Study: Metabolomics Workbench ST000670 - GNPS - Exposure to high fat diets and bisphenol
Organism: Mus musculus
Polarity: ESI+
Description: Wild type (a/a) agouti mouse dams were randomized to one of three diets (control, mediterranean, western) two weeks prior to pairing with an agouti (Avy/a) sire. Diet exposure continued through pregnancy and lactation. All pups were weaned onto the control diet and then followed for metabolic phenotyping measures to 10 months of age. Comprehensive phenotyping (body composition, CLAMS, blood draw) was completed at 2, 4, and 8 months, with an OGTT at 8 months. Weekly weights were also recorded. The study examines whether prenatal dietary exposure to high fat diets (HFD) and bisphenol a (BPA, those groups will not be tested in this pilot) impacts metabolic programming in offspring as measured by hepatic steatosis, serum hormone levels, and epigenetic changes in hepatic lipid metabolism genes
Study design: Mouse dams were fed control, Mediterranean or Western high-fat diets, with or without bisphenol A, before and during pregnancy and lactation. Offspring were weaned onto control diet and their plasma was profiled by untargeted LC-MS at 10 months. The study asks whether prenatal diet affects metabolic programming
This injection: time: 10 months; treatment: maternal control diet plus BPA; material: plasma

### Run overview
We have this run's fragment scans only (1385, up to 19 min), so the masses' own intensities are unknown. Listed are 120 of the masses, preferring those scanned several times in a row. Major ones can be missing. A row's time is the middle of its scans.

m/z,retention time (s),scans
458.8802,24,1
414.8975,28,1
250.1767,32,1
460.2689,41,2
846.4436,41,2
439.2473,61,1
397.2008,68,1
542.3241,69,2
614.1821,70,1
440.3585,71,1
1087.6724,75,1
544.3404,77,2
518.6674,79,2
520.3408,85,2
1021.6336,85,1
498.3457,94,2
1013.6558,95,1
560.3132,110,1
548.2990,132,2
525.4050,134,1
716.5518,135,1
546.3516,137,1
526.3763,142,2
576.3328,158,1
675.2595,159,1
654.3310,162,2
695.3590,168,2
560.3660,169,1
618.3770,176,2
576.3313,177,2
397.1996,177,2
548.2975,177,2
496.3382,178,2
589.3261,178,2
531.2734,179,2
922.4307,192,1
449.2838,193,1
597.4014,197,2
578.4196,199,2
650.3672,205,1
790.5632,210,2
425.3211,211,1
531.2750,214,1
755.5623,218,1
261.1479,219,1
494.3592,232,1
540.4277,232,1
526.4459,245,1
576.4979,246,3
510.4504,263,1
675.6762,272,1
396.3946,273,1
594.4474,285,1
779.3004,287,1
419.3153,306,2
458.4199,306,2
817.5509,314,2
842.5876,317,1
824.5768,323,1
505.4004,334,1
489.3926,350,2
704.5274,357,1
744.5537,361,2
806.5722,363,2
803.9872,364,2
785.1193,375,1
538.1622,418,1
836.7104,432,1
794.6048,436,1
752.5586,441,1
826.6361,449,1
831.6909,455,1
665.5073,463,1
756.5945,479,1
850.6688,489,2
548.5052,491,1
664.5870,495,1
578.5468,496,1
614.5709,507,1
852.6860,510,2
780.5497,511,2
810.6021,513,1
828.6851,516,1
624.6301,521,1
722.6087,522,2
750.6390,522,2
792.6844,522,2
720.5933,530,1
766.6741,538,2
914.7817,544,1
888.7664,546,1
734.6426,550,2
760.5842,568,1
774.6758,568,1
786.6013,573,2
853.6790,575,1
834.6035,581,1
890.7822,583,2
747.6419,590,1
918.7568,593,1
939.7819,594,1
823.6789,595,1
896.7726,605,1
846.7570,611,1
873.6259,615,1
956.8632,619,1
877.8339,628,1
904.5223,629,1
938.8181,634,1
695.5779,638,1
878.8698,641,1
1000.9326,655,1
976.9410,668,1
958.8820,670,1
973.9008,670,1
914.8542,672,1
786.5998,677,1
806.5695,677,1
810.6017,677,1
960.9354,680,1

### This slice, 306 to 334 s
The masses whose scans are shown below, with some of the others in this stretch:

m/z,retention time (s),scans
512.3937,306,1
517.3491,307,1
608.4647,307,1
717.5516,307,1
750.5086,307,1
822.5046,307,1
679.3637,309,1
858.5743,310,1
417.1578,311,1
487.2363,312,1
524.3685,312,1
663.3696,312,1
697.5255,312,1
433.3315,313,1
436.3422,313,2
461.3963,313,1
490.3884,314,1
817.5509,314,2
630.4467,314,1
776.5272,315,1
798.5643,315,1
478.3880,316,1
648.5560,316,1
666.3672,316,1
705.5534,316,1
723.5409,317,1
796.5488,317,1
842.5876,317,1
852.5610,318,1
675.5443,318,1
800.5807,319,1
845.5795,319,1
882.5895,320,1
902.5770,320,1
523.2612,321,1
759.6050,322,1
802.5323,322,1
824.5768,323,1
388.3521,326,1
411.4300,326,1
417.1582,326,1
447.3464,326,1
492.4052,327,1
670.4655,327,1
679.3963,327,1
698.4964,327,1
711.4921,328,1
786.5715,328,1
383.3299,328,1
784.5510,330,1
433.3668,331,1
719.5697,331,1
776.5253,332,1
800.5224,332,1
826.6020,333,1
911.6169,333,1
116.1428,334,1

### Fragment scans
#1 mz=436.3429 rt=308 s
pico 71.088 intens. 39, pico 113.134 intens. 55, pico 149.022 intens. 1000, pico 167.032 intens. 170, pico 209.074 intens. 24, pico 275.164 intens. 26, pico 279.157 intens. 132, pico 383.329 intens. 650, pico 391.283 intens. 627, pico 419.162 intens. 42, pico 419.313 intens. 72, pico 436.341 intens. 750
Tentative composition C26H46NO4+. May be an in-source fragment. Confidence 0.51.
Assigned peaks: 113.134 C8H17+; 149.022 C8H5O3+; 391.283 C24H39O4+ (C2H7N lost); 419.313 C26H43O4+ (NH3 lost); 436.341 precursor

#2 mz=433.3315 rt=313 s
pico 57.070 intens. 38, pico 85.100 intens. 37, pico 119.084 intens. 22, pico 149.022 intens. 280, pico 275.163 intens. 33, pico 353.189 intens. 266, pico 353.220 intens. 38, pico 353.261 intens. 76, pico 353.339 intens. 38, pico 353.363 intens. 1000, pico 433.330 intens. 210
The ion is C27H45O4+. A better scan would help confirm this. Some main peaks are unassigned, so the spectrum may be mixed.

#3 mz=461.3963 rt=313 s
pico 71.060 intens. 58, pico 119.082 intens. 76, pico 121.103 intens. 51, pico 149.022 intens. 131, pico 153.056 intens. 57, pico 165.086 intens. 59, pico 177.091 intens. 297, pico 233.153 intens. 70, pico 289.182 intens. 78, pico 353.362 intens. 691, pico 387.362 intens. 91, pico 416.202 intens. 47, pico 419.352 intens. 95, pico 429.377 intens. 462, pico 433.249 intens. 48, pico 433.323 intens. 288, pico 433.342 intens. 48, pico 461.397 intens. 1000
Tentative composition C30H53O3+. A better scan would help confirm this.

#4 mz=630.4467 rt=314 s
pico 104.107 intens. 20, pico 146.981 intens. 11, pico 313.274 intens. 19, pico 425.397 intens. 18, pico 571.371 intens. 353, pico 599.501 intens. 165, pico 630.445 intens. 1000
Likely formula C32H66NO7P ([M+Na]+, ion C32H66NNaO7P+). Confidence 0.78.
Assigned peaks: 104.107 C5H14NO+; 313.274 C19H37O3+; 425.397 C27H53O3+; 571.371 C29H57NaO7P+ (C3H9N lost); 630.445 precursor

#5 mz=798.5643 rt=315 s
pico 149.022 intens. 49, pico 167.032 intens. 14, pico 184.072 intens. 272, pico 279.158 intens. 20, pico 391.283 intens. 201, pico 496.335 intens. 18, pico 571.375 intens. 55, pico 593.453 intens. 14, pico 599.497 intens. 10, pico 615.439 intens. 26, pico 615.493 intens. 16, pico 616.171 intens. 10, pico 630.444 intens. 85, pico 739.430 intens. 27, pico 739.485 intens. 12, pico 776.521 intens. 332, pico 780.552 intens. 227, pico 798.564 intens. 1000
The ion is C44H81NO9P+. Confidence 0.94.
Assigned peaks: 184.072 C5H15NO4P+; 279.158 C16H23O4+; 391.283 C24H39O4+; 571.375 C31H56O7P+; 593.453 C32H66O7P+; 615.439 C34H64O7P+; 630.444 C34H65NO7P+; 780.552 C44H79NO8P+ (H2O lost); 798.564 precursor

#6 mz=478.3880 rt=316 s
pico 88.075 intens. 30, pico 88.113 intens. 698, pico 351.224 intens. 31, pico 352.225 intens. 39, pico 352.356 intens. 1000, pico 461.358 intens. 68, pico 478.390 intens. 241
Tentative composition C29H52NO4+. A better scan would help confirm this. Confidence 0.84.
Assigned peaks: 88.113 C5H14N+; 352.356 C23H46NO+; 478.390 precursor

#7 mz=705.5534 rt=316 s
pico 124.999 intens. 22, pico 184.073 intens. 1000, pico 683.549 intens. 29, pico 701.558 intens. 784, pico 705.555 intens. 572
Likely formula C38H77N2O7P ([M+H]+, ion C38H78N2O7P+). Confidence 0.80.
Assigned peaks: 184.073 C5H15NO4P+; 705.555 precursor

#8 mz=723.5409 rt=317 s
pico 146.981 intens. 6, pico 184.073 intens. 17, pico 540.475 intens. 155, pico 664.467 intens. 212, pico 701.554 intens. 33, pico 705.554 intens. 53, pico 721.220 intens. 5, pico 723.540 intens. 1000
Likely formula C39H77N2O6P ([M+Na]+, ion C39H77N2NaO6P+). Confidence 0.82.
Assigned peaks: 664.467 C36H68NNaO6P+ (C3H9N lost); 723.540 precursor

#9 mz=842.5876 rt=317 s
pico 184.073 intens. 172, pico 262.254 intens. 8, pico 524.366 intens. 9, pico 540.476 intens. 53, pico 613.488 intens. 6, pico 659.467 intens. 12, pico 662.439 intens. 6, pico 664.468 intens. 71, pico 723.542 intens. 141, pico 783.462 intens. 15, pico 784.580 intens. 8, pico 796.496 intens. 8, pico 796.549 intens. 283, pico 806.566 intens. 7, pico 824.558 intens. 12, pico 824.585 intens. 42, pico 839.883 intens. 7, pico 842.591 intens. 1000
Tentative composition C46H85NO10P+. A better scan would help confirm this. Confidence 0.68.
Assigned peaks: 184.073 C5H15NO4P+; 540.476 C36H62NO2+; 659.467 C36H68O8P+; 664.468 C38H67NO6P+; 796.549 C44H79NO9P+ (C2H6O lost); 824.585 C46H83NO9P+ (H2O lost); 842.591 precursor

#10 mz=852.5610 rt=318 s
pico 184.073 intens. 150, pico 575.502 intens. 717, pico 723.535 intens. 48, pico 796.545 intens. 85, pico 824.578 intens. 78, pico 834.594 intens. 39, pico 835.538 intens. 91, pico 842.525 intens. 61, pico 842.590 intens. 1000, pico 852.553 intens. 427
Level 3: PI 34:2 | C43H79O13P | [M+NH4]+. Only the total of carbons and double bonds is known.
Assigned peaks: 575.502 C37H67O4+; 835.538 C43H80O13P+ (NH3 lost); 852.553 precursor

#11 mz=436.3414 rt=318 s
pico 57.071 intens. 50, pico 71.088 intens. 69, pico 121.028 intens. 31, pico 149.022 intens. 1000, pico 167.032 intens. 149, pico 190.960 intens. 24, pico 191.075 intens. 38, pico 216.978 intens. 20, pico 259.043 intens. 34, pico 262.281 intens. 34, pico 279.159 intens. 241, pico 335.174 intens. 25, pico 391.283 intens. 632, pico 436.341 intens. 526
Likely formula C26H42O4 ([M+NH4]+, ion C26H46NO4+). Confidence 0.93. Class: Benzene and substituted derivatives.
Assigned peaks: 57.071 C4H9+; 149.022 C8H5O3+; 279.159 C16H23O4+; 391.283 C24H39O4+ (C2H7N lost); 436.341 precursor

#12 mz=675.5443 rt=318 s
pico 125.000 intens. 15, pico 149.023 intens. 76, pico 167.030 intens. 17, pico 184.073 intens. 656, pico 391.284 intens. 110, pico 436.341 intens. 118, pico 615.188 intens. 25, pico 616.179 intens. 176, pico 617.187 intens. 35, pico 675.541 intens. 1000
SM 32:1;O2, C37H75N2O6P, [M+H]+; sphingomyelin by its class-specific fragments.
Assigned peaks: 149.023 C8H5O3+; 184.073 C5H15NO4P+; 675.541 precursor

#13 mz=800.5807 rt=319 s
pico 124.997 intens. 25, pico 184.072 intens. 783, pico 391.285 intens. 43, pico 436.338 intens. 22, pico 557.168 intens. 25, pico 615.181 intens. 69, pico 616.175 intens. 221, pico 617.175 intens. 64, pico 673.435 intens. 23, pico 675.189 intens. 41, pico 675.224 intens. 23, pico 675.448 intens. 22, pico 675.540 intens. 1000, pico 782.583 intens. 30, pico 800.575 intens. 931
Tentative composition C44H83NO9P+.

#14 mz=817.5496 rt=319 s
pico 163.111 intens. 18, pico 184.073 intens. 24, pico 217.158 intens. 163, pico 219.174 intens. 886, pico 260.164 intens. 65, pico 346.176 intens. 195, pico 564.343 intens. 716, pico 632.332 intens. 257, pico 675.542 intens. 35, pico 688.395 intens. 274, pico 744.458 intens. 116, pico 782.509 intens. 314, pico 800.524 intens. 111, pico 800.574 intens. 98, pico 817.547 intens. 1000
Likely formula C48H69N3O7 ([M+NH4]+, ion C48H73N4O7+). Confidence 0.74.
Assigned peaks: 217.158 C15H21O+; 219.174 C15H23O+; 260.164 C16H22NO2+; 346.176 C18H24N3O4+; 564.343 C33H46N3O5+; 632.332 C36H46N3O7+; 688.395 C40H54N3O7+; 744.458 C44H62N3O7+ (C4H11N lost); 782.509 C48H68N3O6+ (H2O + NH3 lost); 800.524 C48H70N3O7+ (NH3 lost); 817.547 precursor
Ranked candidates for C48H69N3O7 [M+NH4]+: CC(C)(C)c1cc(Cn2c(=O)n(Cc3cc(C(C)(C)C)c(O)c(C(C)(C)C)c3)c(=O)n(C(O)c3cc(C(C)(C)C)c(O)c(C(C)(C)C)c3)c2=O)cc(C(C)(C)C)c1O (in silico) 0.12; CC(C)(C)c1cc(Cn2c(=O)n(Cc3cc(C(C)(C)C)c(O)c(C(C)(C)C)c3)c(=O)n(Cc3cc(C(C)(C)C)c(O)c(C(C)(C)CO)c3)c2=O)cc(C(C)(C)C)c1O (in silico) 0.04; something else 0.84

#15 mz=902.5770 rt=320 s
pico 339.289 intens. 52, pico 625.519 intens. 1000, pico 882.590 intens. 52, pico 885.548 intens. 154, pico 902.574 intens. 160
Fragments are those of a phosphatidylinositol. Mass fits PI 38:5, C47H81O13P, as [M+NH4]+.
Assigned peaks: 339.289 C21H39O3+; 885.548 C47H82O13P+ (NH3 lost); 902.574 precursor

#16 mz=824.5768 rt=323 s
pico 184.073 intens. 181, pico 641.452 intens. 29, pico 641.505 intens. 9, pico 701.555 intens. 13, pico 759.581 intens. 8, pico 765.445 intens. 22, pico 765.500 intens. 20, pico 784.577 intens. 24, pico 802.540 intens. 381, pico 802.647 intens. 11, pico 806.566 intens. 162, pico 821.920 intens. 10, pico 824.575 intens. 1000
Tentative composition C46H83NO9P+. A better scan would help confirm this.

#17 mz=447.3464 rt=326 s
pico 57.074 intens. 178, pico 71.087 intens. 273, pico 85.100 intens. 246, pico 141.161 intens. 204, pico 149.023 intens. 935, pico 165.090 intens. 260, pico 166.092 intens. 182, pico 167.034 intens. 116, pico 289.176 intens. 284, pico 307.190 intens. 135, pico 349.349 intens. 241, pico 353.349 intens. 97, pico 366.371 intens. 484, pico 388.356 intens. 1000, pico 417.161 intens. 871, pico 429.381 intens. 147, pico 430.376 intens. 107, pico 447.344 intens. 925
Likely formula C28H46O4 ([M+H]+, ion C28H47O4+). Some main peaks are unassigned, so the spectrum may be mixed.

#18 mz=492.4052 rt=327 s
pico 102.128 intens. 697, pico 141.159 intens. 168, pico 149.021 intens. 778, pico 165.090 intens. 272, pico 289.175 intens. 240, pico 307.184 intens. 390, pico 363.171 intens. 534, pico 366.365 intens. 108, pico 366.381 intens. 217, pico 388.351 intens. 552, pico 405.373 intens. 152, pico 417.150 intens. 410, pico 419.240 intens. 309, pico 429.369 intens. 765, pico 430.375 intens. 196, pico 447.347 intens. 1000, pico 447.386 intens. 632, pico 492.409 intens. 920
Tentative composition C30H54NO4+.

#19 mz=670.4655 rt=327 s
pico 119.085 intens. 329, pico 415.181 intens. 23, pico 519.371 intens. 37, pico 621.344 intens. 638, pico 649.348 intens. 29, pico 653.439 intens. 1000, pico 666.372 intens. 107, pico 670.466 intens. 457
Tentative composition C40H64NO7+. A better scan would help confirm this. Confidence 0.76.
Assigned peaks: 119.085 C9H11+; 653.439 C40H61O7+ (NH3 lost); 670.466 precursor
Ranked candidates for C40H60O7 [M+NH4]+: CCCCCCCCCCCCCCCCCC(=O)OCC(O)C1OC(c2ccc(C)cc2)OC2COC(c3ccc(C)cc3)OC21 0.27; something else 0.73

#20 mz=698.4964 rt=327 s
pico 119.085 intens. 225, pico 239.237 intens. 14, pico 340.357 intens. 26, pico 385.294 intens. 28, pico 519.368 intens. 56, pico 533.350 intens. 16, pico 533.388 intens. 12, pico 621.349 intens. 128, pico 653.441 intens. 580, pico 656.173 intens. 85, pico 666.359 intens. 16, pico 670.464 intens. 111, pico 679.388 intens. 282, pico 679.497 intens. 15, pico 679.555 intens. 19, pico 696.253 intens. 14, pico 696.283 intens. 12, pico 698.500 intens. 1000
Losses from the precursor: C2H4 to 670.464. By mass alone: 119.085 C9H11+.

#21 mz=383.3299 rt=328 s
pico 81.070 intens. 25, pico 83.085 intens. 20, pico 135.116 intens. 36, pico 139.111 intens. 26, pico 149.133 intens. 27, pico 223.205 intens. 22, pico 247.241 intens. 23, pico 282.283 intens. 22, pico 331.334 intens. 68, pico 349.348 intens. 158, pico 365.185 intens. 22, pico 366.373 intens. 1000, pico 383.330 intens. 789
Tentative composition C27H43O+. May be an in-source fragment. Some main peaks are unassigned, so the spectrum may be mixed.

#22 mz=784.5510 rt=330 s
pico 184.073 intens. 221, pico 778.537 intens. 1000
Tentative composition C43H79NO9P+. Some main peaks are unassigned, so the spectrum may be mixed.

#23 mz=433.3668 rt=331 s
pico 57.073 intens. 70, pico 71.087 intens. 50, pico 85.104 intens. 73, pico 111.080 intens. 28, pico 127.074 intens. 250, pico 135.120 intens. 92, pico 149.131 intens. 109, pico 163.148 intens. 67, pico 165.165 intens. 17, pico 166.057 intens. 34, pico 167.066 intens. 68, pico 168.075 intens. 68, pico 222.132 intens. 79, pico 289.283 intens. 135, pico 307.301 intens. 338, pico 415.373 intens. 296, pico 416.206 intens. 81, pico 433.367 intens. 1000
By mass alone: 165.165 C12H21+, 163.148 C12H19+.

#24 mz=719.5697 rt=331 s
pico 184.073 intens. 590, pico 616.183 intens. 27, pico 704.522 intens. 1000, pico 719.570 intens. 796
Tentative composition C39H80N2O7P+.

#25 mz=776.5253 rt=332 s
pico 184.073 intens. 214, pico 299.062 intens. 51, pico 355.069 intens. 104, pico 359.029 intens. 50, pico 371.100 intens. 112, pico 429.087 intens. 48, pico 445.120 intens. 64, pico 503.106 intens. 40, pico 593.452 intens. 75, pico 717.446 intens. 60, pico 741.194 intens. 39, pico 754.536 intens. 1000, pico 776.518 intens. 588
Tentative composition C44H75NO8P+. A better scan would help confirm this.

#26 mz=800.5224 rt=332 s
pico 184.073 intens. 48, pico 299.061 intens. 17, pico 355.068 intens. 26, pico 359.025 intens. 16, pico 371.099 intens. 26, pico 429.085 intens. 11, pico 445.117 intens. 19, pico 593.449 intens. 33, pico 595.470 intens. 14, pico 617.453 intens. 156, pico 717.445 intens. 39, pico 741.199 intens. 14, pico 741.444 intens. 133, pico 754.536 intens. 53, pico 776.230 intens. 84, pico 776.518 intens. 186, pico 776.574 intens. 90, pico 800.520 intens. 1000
Tentative composition C44H76NNaO8P+.

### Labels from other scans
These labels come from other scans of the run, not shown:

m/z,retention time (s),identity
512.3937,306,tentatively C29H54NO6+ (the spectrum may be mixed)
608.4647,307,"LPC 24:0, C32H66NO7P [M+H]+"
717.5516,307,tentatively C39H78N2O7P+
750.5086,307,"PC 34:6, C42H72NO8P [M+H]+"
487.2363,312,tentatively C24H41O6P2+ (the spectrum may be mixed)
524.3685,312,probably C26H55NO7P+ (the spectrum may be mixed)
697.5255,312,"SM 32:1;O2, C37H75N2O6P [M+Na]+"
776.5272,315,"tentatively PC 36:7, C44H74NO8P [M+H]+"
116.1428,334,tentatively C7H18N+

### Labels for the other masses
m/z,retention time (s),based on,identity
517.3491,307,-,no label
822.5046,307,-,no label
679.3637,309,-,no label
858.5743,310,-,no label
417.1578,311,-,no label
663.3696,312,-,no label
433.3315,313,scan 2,probably C27H45O4+ (the spectrum may be mixed)
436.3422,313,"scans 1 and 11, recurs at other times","probably C26H42O4 [M+NH4]+ (perhaps background, or a peak's tail)"
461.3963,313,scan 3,tentatively C30H53O3+
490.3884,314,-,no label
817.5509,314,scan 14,probably C48H69N3O7 [M+NH4]+
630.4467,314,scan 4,probably C32H66NO7P [M+Na]+
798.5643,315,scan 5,C44H81NO9P+
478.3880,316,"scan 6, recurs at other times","tentatively C29H52NO4+ (perhaps background, or a peak's tail)"
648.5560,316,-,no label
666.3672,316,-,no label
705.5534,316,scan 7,probably C38H77N2O7P [M+H]+
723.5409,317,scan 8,probably C39H77N2O6P [M+Na]+
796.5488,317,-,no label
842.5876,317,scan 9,tentatively C46H85NO10P+
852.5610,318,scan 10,"PI 34:2, C43H79O13P [M+NH4]+"
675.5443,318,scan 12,"SM 32:1;O2, C37H75N2O6P [M+H]+"
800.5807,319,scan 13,tentatively C44H83NO9P+
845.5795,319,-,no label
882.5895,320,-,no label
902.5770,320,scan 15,"PI 38:5, C47H81O13P [M+NH4]+"
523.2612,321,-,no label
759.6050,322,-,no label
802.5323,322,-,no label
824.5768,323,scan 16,tentatively C46H83NO9P+
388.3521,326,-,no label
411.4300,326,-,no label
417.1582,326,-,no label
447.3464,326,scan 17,probably C28H46O4 [M+H]+ (the spectrum may be mixed)
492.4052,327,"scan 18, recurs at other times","tentatively C30H54NO4+ (perhaps background, or a peak's tail)"
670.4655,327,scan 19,tentatively C40H64NO7+
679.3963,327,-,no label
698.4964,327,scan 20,no label
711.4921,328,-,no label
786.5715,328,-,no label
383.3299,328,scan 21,tentatively C27H43O+ (the spectrum may be mixed)
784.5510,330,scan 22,tentatively C43H79NO9P+ (the spectrum may be mixed)
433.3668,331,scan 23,no label
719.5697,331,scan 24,tentatively C39H80N2O7P+
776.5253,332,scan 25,tentatively C44H75NO8P+
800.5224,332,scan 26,tentatively C44H76NNaO8P+
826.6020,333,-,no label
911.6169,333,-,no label